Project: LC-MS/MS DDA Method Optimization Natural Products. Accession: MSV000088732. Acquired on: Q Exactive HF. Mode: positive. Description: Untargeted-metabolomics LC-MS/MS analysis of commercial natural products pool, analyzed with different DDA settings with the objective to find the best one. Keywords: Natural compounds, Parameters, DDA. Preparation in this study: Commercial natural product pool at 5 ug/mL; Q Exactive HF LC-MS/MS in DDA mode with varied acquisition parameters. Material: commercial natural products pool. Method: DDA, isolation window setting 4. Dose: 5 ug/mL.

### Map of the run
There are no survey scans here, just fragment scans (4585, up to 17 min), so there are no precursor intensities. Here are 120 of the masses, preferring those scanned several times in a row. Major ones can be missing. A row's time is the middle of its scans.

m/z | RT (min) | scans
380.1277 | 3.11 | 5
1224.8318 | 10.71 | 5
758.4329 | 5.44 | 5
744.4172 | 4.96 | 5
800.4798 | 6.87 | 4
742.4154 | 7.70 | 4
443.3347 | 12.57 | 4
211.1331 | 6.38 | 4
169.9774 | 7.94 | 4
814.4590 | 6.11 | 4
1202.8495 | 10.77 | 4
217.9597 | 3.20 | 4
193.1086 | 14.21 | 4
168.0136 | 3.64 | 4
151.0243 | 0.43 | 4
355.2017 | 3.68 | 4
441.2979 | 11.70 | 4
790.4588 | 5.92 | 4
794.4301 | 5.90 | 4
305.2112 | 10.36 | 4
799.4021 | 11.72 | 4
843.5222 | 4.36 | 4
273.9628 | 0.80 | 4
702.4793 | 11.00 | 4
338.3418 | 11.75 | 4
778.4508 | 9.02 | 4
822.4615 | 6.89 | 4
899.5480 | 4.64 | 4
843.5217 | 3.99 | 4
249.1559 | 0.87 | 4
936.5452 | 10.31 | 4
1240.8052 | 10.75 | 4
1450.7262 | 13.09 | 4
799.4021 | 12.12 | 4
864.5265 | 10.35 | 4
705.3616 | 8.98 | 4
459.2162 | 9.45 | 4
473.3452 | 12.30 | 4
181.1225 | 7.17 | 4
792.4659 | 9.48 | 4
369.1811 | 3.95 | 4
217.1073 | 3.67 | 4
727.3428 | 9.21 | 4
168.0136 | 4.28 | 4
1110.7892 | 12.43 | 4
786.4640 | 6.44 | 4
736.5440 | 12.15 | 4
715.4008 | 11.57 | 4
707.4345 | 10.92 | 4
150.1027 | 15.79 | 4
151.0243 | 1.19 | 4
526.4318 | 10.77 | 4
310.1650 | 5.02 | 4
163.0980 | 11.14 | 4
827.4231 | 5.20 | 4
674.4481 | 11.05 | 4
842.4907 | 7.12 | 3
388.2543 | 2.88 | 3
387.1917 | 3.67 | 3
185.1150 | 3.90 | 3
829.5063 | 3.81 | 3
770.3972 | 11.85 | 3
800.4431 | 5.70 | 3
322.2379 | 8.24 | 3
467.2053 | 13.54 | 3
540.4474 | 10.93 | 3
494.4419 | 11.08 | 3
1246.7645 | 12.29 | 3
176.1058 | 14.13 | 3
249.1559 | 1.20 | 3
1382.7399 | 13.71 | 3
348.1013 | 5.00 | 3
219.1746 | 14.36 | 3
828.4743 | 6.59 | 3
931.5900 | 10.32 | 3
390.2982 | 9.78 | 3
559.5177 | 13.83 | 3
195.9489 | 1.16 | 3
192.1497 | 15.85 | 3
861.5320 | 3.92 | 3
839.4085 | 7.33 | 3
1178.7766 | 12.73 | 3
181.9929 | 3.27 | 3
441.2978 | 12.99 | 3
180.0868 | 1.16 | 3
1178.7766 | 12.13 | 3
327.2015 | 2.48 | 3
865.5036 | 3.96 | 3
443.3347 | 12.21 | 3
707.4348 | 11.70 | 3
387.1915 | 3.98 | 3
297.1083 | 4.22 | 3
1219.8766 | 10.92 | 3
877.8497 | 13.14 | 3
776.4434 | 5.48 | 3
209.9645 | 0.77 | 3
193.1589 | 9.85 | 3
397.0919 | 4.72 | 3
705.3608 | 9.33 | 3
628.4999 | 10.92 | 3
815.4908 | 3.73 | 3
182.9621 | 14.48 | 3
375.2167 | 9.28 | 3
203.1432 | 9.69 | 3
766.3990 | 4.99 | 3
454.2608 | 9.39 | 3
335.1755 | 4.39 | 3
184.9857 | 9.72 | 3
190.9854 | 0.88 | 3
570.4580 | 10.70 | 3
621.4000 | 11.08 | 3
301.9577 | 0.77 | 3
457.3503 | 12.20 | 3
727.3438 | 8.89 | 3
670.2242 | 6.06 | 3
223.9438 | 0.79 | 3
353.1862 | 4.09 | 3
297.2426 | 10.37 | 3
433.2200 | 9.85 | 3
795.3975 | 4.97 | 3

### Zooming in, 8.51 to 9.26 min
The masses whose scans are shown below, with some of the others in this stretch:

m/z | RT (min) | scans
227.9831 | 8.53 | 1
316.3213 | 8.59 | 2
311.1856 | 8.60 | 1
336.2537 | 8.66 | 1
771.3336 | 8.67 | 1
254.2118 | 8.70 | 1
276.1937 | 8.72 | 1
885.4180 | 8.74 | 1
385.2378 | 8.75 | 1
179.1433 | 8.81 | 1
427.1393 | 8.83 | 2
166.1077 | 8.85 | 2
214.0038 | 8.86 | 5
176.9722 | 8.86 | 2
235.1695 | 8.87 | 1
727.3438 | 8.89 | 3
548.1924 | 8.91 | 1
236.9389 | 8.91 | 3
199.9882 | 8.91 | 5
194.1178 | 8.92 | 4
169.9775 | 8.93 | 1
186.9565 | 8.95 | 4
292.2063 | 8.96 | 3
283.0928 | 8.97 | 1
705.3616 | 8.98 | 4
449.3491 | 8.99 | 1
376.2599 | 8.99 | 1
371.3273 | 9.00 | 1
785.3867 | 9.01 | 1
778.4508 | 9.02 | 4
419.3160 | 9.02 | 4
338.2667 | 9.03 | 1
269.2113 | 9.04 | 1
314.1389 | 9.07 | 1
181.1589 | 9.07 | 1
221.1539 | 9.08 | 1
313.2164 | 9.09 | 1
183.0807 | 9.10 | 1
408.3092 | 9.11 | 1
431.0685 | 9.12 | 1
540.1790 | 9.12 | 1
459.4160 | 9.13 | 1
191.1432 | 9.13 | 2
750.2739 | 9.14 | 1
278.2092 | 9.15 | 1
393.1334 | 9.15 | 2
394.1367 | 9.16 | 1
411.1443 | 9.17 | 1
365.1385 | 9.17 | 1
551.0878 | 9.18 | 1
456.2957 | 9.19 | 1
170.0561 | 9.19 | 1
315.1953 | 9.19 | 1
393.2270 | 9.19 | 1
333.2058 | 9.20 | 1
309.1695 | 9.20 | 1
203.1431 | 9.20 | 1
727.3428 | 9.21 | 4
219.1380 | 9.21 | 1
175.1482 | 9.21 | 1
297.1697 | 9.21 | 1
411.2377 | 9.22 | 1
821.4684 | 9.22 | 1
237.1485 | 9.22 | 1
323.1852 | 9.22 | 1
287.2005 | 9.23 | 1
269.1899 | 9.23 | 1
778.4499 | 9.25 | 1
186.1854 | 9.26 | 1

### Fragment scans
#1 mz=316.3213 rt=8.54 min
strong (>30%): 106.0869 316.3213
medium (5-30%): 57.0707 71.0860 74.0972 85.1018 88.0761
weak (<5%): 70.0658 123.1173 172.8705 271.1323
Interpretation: Ion formula C19H42NO2+; adduct and structure open. Confidence 1.00.
Fragment ions: 57.0707 = C4H9+ | 71.0860 = C5H11+ | 85.1018 = C6H13+ | 123.1173 = C9H15+ | 316.3213 = C19H42NO2+ (precursor)

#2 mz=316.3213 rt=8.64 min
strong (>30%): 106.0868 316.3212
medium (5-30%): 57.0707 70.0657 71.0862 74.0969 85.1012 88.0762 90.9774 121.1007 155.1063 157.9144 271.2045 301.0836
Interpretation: Ion formula C19H42NO2+; adduct and structure open. Confidence 0.94.
Fragment ions: 57.0707 = C4H9+ | 70.0657 = C4H8N+ | 71.0862 = C5H11+ | 74.0969 = C4H12N+ | 85.1012 = C6H13+ | 88.0762 = C4H10NO+ | 106.0868 = C4H12NO2+ | 121.1007 = C9H13+ | 316.3212 = C19H42NO2+ (precursor)
Chance of each structure: FA 19:0, CCCCCCCCCCCCCCCCCCC(=O)O as [M+NH4]+: 0.29 | Methyl stearate, CCCCCCCCCCCCCCCCCC(=O)OC as [M+NH4]+: 0.16 | 2-[2-hydroxyethyl(pentadecyl)amino]ethanol, CCCCCCCCCCCCCCCN(CCO)CCO as [M+H]+: 0.06 | something else: 0.49

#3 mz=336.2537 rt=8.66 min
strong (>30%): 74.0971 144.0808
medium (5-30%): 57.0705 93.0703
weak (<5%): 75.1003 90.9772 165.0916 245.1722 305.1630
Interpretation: Ion formula probably C20H34NO3+. Confidence 0.78.
Fragment ions: 57.0705 = C4H9+ | 74.0971 = C4H12N+ | 93.0703 = C7H9+ | 144.0808 = C10H10N+

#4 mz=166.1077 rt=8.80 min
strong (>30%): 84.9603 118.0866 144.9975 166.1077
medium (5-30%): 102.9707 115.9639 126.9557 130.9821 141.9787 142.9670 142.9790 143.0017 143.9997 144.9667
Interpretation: Ion formula probably C6H16NO4+. Much of the strong signal is not assigned to this ion.

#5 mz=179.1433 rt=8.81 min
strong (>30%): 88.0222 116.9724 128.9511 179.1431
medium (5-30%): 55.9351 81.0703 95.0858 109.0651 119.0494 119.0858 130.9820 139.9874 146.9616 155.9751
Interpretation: Ion C12H19O+, likely [M+H]+ of C12H18O; structure open.

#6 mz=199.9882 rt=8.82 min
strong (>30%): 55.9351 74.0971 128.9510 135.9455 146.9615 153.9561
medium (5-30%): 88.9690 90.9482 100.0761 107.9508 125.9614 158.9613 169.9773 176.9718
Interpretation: Likely inorganic or metal-containing ion. Confidence 0.80.

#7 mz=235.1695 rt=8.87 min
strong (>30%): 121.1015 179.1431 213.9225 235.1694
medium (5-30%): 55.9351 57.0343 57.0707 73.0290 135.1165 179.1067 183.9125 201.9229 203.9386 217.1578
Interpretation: Ion C15H23O2+, likely [M+H]+ of C15H22O2; structure open. Confidence 0.83.
Fragment ions: 57.0343 = C3H5O+ | 57.0707 = C4H9+ | 73.0290 = C3H5O2+ | 121.1015 = C9H13+ | 135.1165 = C10H15+ | 179.1067 = C11H15O2+ (C4H8 lost) | 179.1431 = C12H19O+ (C3H4O lost) | 235.1694 = C15H23O2+ (precursor)

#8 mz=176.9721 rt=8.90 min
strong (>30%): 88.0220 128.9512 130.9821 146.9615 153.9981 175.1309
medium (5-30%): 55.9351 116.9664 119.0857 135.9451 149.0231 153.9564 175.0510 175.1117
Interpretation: Likely inorganic or metal-containing ion. A better scan would help confirm this. Confidence 0.78.

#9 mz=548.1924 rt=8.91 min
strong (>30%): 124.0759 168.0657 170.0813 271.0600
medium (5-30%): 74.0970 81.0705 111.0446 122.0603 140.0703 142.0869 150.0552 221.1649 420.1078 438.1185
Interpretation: Small ions: 170.0813 C8H12NO3+, 168.0657 C8H10NO3+, 142.0869 C7H12NO2+, 124.0759 C7H10NO+, 122.0603 C7H8NO+, 111.0446 C6H7O2+, 74.0970 C4H12N+. No confident formula. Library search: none.

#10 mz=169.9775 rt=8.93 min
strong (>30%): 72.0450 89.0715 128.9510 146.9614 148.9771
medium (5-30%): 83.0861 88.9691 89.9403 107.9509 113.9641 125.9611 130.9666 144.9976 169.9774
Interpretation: Likely inorganic or metal-containing ion. Confidence 0.80.

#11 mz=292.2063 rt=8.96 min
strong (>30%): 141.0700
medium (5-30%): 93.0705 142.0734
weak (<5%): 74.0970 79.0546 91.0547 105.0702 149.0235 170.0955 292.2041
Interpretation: Ion formula C21H26N+; adduct and structure open. Confidence 1.00.
Fragment ions: 93.0705 = C7H9+ | 141.0700 = C11H9+ | 292.2041 = C21H26N+ (precursor)

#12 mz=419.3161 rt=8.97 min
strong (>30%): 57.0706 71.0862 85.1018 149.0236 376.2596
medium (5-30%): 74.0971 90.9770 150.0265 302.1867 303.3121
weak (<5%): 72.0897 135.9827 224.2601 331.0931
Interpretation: Ion C26H43O4+, likely [M+H]+ of C26H42O4; structure open. Confidence 0.95.
Fragment ions: 57.0706 = C4H9+ | 71.0862 = C5H11+ | 85.1018 = C6H13+ | 149.0236 = C8H5O3+

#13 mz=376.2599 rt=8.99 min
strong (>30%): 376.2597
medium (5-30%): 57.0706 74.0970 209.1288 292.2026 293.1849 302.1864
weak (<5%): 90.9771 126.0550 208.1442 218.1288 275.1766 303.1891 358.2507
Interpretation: Likely CC(C)(C)C(=O)Nc1cc(NC(=O)C(C)(C)C)cc(NC(=O)C(C)(C)C)c1 (C21H33N3O3, [M+H]+). Confidence 0.73.
Fragment ions: 57.0706 = C4H9+ from *C(C)(C)C | 74.0970 = C4H12N+ | 126.0550 = C6H8NO2+ | 208.1442 = C11H18N3O+ | 209.1288 = C11H17N2O2+ | 218.1288 = C12H16N3O+ | 275.1766 = C16H23N2O2+ from *c1cc(NC(=O)C(C)(C)C)cc(NC(=O)C(C)(C)C)c1 | 292.2026 = C16H26N3O2+ from *Nc1cc(NC(=O)C(C)(C)C)cc(NC(=O)C(C)(C)C)c1 | 302.1864 = C17H24N3O2+ (C4H10O lost) | 376.2597 = C21H34N3O3+ (precursor)
Chance of each structure for C21H33N3O3 [M+H]+: CC(C)(C)C(=O)Nc1cc(NC(=O)C(C)(C)C)cc(NC(=O)C(C)(C)C)c1: 0.73 | something else: 0.27

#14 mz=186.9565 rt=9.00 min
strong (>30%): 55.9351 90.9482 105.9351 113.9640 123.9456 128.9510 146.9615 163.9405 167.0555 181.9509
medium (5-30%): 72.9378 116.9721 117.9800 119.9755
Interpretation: Likely inorganic or metal-containing ion. Confidence 0.80.

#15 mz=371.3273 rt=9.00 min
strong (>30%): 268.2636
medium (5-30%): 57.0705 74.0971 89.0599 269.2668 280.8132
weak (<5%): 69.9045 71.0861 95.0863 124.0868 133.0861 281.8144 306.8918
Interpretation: Ion formula C21H43N2O3+; adduct and structure open. Confidence 1.00.
Fragment ions: 57.0705 = C4H9+ | 74.0971 = C4H12N+ | 268.2636 = C17H34NO+

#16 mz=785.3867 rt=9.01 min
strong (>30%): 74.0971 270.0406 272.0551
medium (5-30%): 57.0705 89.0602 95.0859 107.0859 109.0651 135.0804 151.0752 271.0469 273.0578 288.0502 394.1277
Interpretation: Small ions: 135.0804 C9H11O+, 109.0651 C7H9O+, 107.0859 C8H11+, 95.0859 C7H11+, 89.0602 C4H9O2+. No confident formula. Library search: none.

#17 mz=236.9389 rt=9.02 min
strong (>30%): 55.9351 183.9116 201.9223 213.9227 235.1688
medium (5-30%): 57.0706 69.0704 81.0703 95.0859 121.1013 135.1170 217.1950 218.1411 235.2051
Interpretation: Likely inorganic or metal-containing ion. A better scan would help confirm this. Confidence 0.78.

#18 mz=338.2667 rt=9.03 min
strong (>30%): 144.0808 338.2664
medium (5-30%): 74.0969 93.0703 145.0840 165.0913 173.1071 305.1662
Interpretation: Small ions: 93.0703 C7H9+, 74.0969 C4H12N+. No confident formula. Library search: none.

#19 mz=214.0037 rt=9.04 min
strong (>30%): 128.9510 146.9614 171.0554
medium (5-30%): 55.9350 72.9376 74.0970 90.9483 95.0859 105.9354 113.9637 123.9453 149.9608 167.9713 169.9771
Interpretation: Likely inorganic or metal-containing ion. Confidence 0.80.

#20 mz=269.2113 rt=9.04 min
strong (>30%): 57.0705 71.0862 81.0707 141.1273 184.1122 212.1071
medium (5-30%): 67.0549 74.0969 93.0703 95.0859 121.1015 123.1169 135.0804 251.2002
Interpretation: Ion formula C16H29O3+; adduct and structure open. Confidence 0.94.
Fragment ions: 57.0705 = C4H9+ | 67.0549 = C5H7+ | 71.0862 = C5H11+ | 81.0707 = C6H9+ | 93.0703 = C7H9+ | 95.0859 = C7H11+ | 121.1015 = C9H13+ | 123.1169 = C9H15+ | 135.0804 = C9H11O+ | 141.1273 = C9H17O+ | 251.2002 = C16H27O2+ (H2O lost)

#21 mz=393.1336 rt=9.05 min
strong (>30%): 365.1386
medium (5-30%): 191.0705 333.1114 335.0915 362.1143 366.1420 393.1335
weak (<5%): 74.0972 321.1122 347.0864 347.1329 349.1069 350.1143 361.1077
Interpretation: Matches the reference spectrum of Tephrosin. Formula C23H22O7, ion [M+H-H2O]+, structure COc1cc2c(cc1OC)OCC1Oc3c(ccc4c3C=CC(C)(C)O4)C(=O)C21O. The isomer [IIN-based: Match] (C=C(C)C1Cc2c(ccc3c2OC2COc4cc(OC)c(OC)cc4C2(O)C3=O)O1) fits about as well.
Fragment ions: 191.0705 = C11H11O3+ | 321.1122 = C20H17O4+ (C3H4O2 lost) | 335.0915 = C20H15O5+ (C3H6O lost) | 349.1069 = C21H17O5+ (C2H4O lost) | 361.1077 = C22H17O5+ (CH4O lost) | 365.1386 = C22H21O5+ (CO lost) | 393.1335 = C23H21O6+ (precursor)

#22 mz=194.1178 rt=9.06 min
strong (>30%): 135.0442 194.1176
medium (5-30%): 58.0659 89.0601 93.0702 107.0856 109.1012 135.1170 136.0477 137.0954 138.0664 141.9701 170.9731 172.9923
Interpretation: Ion formula C11H16NO2+; adduct and structure open. Confidence 1.00.
Fragment ions: 58.0659 = C3H8N+ | 93.0702 = C7H9+ | 107.0856 = C8H11+ (C3H5NO2 lost) | 109.1012 = C8H13+ (C3H3NO2 lost) | 135.0442 = C8H7O2+ (C3H9N lost) | 135.1170 = C10H15+ (CHNO2 lost) | 137.0954 = C9H13O+ (C2H3NO lost) | 194.1176 = C11H16NO2+ (precursor)

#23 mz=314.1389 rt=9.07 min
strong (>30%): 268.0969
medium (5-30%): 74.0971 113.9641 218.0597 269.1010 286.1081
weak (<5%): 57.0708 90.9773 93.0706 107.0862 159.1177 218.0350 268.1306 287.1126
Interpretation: Likely Coumarin 314, CCOC(=O)c1cc2cc3c4c(c2oc1=O)CCCN4CCC3 (C18H19NO4, [M+H]+). Confidence 0.88. Class: Coumarins and derivatives.
Fragment ions: 74.0971 = C4H12N+ | 159.1177 = C12H15+ | 218.0597 = C15H8NO+ | 268.0969 = C16H14NO3+ (C2H6O lost) | 286.1081 = C16H16NO4+ (C2H4 lost)
Chance of each structure for C18H19NO4 [M+H]+: Coumarin 314, CCOC(=O)c1cc2cc3c4c(c2oc1=O)CCCN4CCC3: 0.88 | something else: 0.12

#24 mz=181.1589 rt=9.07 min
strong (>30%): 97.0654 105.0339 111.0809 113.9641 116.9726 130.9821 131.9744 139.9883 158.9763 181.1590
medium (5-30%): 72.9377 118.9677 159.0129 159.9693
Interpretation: Ion formula C12H21O+; adduct and structure open. A better scan would help confirm this. Much of the strong signal is not assigned to this ion.

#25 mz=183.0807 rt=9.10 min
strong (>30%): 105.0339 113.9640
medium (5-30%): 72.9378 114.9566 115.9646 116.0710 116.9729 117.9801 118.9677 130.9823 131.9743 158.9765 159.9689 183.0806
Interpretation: Likely Benzophenone, O=C(c1ccccc1)c1ccccc1 (C13H10O, [M+H]+). Much of the strong signal is not assigned to this ion.

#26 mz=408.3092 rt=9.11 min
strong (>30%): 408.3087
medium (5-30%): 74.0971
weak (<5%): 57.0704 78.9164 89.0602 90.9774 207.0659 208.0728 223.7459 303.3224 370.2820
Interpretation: Small ions: 89.0602 C4H9O2+, 57.0704 C4H9+. No confident formula. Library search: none.

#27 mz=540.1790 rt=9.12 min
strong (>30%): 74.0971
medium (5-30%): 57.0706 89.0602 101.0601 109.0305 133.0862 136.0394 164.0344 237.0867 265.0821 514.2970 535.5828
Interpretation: Small ions: 133.0862 C6H13O3+, 101.0601 C5H9O2+, 89.0602 C4H9O2+. No confident formula. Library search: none.

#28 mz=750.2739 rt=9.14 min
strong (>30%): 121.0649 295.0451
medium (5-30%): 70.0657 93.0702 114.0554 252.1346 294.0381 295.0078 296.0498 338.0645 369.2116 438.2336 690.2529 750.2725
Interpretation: Small ions: 121.0649 C8H9O+, 114.0554 C5H8NO2+, 93.0702 C7H9+, 70.0657 C4H8N+. No confident formula. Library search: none.

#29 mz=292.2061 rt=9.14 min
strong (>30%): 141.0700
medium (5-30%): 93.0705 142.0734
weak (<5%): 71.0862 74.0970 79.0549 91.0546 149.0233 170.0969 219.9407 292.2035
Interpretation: Ion formula C21H26N+; adduct and structure open. Confidence 0.99.
Fragment ions: 93.0705 = C7H9+ | 141.0700 = C11H9+ | 292.2035 = C21H26N+ (precursor)

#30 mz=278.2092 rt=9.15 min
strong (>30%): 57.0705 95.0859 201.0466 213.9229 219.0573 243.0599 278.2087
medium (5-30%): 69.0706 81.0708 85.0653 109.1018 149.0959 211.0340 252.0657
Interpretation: Small ions: 109.1018 C8H13+, 95.0859 C7H11+, 85.0653 C5H9O+. No confident formula. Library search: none.

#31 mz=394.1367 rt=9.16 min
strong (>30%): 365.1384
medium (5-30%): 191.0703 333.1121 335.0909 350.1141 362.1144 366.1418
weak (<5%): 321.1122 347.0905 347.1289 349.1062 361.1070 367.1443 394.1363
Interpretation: Likely metal adduct ion. Confidence 0.67.

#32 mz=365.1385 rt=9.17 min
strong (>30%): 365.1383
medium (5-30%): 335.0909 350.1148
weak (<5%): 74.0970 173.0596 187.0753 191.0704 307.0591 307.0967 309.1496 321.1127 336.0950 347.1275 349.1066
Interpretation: Ion C22H21O5+, likely [M+H]+ of C22H20O5; structure open. Confidence 0.95.
Fragment ions: 173.0596 = C11H9O2+ | 187.0753 = C12H11O2+ | 191.0704 = C11H11O3+ | 307.0967 = C19H15O4+ (C3H6O lost) | 309.1496 = C20H21O3+ (C2O2 lost) | 321.1127 = C20H17O4+ (C2H4O lost) | 347.1275 = C22H19O4+ (H2O lost) | 349.1066 = C21H17O5+ (CH4 lost) | 350.1148 = C21H18O5+• | 365.1383 = C22H21O5+ (precursor)

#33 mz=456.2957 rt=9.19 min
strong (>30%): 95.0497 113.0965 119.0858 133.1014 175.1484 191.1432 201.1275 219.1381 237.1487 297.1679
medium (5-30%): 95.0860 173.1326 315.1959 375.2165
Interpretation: [M+NH4]+ of C24H38O7; a weak lead is C=CC1(C)CC(=O)C2(O)C(C)(O1)C(OC(=O)CCC)C(O)C1C(C)(C)CCC(O)C12C or something close to it. Confidence 0.52. Class: Prenol lipids.
Fragment ions: 95.0497 = C6H7O+ | 95.0860 = C7H11+ | 113.0965 = C7H13O+ | 119.0858 = C9H11+ | 133.1014 = C10H13+ | 173.1326 = C13H17+ | 175.1484 = C13H19+ | 191.1432 = C13H19O+ | 201.1275 = C14H17O+ | 219.1381 = C14H19O2+ | 237.1487 = C14H21O3+ | 375.2165 = C22H31O5+

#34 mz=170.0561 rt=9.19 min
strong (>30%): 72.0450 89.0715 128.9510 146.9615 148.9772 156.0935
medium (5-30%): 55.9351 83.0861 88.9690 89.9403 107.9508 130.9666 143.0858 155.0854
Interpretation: Ion formula probably C6H8N3O3+. This spectrum alone may not be enough to confirm it. Much of the strong signal is not assigned to this ion.

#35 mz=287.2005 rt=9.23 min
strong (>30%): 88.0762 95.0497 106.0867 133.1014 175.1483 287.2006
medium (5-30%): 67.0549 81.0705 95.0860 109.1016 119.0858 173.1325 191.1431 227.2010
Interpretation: Ion formula probably C19H27O2+. Confidence 0.86.
Fragment ions: 67.0549 = C5H7+ | 81.0705 = C6H9+ | 95.0497 = C6H7O+ | 95.0860 = C7H11+ | 109.1016 = C8H13+ | 119.0858 = C9H11+ | 133.1014 = C10H13+ | 173.1325 = C13H17+ | 175.1483 = C13H19+ | 191.1431 = C13H19O+ (C6H8O lost) | 287.2006 = C19H27O2+ (precursor)

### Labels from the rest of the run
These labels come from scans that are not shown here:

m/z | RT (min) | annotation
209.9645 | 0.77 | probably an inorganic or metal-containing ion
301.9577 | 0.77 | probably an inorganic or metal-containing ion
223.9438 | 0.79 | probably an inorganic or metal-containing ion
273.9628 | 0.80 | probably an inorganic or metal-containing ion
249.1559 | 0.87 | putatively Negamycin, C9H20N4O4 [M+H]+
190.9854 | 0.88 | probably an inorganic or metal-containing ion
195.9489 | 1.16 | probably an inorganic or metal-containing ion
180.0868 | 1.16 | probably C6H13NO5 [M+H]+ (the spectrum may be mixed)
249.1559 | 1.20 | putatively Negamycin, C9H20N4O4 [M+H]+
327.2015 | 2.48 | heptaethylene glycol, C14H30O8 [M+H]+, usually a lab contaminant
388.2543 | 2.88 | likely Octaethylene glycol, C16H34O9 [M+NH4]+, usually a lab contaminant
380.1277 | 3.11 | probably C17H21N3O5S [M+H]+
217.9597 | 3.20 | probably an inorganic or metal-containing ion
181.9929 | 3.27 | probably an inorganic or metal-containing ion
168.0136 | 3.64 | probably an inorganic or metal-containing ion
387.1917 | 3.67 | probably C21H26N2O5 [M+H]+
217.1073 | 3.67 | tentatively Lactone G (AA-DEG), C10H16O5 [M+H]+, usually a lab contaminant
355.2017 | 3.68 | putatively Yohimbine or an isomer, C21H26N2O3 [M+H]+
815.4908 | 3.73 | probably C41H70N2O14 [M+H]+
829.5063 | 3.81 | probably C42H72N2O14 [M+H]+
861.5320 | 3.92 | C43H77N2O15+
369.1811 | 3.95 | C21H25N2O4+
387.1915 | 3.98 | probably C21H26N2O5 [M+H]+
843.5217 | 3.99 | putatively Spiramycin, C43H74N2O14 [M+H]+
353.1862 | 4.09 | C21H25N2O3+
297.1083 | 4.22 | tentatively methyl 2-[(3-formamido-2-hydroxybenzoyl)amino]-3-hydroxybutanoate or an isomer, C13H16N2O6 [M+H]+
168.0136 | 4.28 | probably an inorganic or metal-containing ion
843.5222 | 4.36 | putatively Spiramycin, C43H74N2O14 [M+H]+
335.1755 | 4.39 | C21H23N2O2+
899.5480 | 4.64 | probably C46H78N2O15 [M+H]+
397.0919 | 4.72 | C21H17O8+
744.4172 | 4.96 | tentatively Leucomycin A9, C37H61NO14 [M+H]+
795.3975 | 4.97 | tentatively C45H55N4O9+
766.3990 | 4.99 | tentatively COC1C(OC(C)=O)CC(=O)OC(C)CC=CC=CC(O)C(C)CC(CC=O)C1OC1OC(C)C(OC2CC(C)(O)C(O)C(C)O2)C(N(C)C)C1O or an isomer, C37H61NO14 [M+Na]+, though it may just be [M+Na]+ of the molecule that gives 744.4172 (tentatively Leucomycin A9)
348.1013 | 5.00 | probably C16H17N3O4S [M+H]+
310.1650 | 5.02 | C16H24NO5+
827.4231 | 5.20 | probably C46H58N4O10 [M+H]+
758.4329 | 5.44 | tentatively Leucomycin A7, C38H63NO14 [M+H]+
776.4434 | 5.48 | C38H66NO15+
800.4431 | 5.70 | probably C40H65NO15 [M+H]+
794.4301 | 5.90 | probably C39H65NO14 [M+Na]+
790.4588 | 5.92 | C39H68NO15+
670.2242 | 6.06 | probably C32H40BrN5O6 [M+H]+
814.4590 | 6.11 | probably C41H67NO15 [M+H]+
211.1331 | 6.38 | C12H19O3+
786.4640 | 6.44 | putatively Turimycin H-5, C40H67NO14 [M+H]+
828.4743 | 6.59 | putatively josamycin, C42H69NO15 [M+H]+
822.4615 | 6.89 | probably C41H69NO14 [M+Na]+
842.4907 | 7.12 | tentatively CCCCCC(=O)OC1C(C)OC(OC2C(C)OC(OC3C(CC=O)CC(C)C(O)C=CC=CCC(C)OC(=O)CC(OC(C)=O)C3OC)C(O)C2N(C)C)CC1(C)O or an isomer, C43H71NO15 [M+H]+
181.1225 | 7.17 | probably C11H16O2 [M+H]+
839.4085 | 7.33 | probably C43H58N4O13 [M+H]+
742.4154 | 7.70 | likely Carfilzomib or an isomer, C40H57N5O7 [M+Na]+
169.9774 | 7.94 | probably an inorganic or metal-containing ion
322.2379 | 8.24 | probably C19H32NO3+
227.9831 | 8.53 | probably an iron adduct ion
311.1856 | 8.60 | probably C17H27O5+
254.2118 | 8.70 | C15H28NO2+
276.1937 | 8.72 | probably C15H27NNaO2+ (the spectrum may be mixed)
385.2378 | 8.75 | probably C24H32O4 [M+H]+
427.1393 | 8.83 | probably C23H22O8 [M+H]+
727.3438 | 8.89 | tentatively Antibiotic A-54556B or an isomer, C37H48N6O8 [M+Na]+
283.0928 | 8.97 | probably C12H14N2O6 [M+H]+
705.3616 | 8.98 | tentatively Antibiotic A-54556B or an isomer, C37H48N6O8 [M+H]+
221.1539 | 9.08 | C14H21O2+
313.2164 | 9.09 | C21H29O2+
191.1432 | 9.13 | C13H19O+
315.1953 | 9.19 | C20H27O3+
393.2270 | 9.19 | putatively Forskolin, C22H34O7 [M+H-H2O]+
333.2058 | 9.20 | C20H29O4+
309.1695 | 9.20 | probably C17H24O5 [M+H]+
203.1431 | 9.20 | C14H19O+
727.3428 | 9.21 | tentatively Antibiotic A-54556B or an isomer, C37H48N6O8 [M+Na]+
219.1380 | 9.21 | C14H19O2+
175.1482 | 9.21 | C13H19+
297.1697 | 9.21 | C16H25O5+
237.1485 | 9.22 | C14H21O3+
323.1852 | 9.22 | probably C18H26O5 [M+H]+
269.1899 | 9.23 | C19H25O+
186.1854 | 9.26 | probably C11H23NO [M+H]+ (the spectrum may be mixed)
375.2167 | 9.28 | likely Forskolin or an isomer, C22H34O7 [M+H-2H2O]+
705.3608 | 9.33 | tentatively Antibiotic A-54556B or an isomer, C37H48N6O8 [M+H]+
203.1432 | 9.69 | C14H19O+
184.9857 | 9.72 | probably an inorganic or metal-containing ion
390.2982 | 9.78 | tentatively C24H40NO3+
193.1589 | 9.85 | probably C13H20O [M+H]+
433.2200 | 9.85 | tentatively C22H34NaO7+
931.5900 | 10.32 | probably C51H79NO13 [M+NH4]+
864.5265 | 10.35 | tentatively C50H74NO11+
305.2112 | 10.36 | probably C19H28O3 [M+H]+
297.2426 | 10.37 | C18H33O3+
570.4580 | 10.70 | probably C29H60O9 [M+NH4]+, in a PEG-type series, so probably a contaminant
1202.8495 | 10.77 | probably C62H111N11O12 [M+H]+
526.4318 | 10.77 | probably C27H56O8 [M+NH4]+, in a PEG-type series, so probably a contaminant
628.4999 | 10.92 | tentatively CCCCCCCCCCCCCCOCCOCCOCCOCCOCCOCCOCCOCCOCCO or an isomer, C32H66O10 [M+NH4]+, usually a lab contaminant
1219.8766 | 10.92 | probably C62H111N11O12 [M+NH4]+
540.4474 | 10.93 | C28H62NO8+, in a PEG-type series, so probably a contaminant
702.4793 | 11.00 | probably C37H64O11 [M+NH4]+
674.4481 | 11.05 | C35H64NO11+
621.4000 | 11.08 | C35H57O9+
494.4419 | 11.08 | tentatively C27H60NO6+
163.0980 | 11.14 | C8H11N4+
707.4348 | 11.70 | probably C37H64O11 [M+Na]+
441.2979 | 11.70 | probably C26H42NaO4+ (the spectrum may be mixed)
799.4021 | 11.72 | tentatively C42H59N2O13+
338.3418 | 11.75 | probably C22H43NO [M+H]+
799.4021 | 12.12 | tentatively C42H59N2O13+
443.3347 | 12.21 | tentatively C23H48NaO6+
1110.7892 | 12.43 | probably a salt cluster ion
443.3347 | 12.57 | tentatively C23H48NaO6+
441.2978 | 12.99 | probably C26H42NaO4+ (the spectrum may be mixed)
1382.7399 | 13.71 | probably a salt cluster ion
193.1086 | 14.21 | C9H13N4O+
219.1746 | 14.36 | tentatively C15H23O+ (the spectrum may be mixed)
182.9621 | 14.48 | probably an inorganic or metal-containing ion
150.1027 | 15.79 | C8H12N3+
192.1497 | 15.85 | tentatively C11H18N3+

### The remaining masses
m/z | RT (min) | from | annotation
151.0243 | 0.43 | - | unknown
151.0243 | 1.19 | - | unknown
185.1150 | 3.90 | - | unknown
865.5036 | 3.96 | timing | probably [M+Na]+ of the molecule that gives 843.5217 (putatively Spiramycin)
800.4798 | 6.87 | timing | probably [M+H]+ of the molecule that gives 822.4615 (C41H69NO14)
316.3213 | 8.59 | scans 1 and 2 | C19H42NO2+
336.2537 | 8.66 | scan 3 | tentatively C20H34NO3+
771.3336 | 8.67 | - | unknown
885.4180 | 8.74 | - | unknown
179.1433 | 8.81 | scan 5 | probably C12H18O [M+H]+
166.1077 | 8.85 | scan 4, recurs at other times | tentatively C6H16NO4+ (the spectrum may be mixed) (perhaps background, or a peak's tail)
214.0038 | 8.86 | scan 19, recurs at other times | probably an inorganic or metal-containing ion (perhaps background, or a peak's tail)
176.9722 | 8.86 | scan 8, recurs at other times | probably an inorganic or metal-containing ion (perhaps background, or a peak's tail)
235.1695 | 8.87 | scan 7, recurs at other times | probably C15H22O2 [M+H]+ (perhaps background, or a peak's tail)
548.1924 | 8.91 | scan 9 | unknown
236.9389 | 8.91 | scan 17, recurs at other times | probably an inorganic or metal-containing ion (perhaps background, or a peak's tail)
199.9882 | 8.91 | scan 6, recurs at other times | probably an inorganic or metal-containing ion (perhaps background, or a peak's tail)
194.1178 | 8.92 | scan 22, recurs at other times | C11H16NO2+ (perhaps background, or a peak's tail)
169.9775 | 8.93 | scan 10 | probably an inorganic or metal-containing ion
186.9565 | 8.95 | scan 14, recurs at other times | probably an inorganic or metal-containing ion (perhaps background, or a peak's tail)
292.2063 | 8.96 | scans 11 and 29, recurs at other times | C21H26N+ (perhaps background, or a peak's tail)
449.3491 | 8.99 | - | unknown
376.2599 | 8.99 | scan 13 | likely CC(C)(C)C(=O)Nc1cc(NC(=O)C(C)(C)C)cc(NC(=O)C(C)(C)C)c1, C21H33N3O3 [M+H]+, usually a lab contaminant
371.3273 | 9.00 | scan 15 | C21H43N2O3+
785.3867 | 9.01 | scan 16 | unknown
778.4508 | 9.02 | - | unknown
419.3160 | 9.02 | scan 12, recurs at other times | probably C26H42O4 [M+H]+ (perhaps background, or a peak's tail)
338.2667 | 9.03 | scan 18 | unknown
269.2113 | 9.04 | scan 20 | C16H29O3+
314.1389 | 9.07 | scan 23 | likely Coumarin 314, C18H19NO4 [M+H]+, usually a lab contaminant
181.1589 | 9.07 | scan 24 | probably C12H21O+ (the spectrum may be mixed)
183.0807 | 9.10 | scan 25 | likely Benzophenone, C13H10O [M+H]+ (the spectrum may be mixed), usually a lab contaminant
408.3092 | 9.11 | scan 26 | unknown
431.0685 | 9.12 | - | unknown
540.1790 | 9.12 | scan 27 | unknown
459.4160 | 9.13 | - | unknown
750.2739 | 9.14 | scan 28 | unknown
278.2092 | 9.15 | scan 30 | unknown
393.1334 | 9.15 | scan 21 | putatively Tephrosin or an isomer, C23H22O7 [M+H-H2O]+
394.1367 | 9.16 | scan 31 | probably a metal adduct ion
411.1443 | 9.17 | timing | probably [M+H]+ of the molecule that gives 393.1334 (putatively Tephrosin or an isomer)
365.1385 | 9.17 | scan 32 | probably C22H20O5 [M+H]+
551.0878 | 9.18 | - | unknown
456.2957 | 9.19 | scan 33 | tentatively C=CC1(C)CC(=O)C2(O)C(C)(O1)C(OC(=O)CCC)C(O)C1C(C)(C)CCC(O)C12C or an isomer, C24H38O7 [M+NH4]+
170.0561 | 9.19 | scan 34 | tentatively C6H8N3O3+ (the spectrum may be mixed)
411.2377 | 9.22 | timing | probably [M+H]+ of the molecule that gives 375.2167 (likely Forskolin or an isomer)
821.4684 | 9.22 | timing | probably [2M+H]+ of the molecule that gives 375.2167 (likely Forskolin or an isomer)
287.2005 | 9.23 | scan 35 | tentatively C19H27O2+
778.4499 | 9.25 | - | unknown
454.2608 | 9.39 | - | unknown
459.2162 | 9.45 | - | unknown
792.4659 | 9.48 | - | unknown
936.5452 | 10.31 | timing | probably [M+Na]+ of the molecule that gives 931.5900 (C51H79NO13)
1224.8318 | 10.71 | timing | probably [M+Na]+ of the molecule that gives 1202.8495 (C62H111N11O12)
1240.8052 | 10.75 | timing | probably [M+K]+ of the molecule that gives 1202.8495 (C62H111N11O12)
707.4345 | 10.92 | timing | probably [M+Na]+ of the molecule that gives 702.4793 (C37H64O11)
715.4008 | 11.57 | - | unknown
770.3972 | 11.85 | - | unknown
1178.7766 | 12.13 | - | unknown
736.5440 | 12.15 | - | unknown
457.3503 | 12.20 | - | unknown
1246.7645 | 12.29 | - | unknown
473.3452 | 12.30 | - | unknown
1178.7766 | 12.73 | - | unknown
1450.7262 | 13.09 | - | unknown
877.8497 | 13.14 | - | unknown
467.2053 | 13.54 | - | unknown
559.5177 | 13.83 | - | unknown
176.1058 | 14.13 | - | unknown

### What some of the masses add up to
- At 3.99 min, 2 masses probably come from one molecule, putatively Spiramycin (C43H74N2O14): 843.5217 [M+H]+ and 865.5036 [M+Na]+.
- At 6.89 min, 2 masses probably come from one molecule, C41H69NO14: 822.4615 [M+Na]+ and 800.4798 [M+H]+.
- At 9.15 min, 2 masses probably come from one molecule, putatively Tephrosin or an isomer (C23H22O7): 393.1334 [M+H-H2O]+ and 411.1443 [M+H]+.
- At 9.28 min, 3 masses probably come from one molecule, likely Forskolin or an isomer (C22H34O7): 375.2167 [M+H-2H2O]+, 411.2377 [M+H]+ and 821.4684 [2M+H]+.
- At 10.32 min, 2 masses probably come from one molecule, C51H79NO13: 931.5900 [M+NH4]+ and 936.5452 [M+Na]+.
- At 10.77 min, 3 masses probably come from one molecule, C62H111N11O12: 1202.8495 [M+H]+, 1224.8318 [M+Na]+ and 1240.8052 [M+K]+.
- At 11.00 min, 2 masses probably come from one molecule, C37H64O11: 702.4793 [M+NH4]+ and 707.4345 [M+Na]+.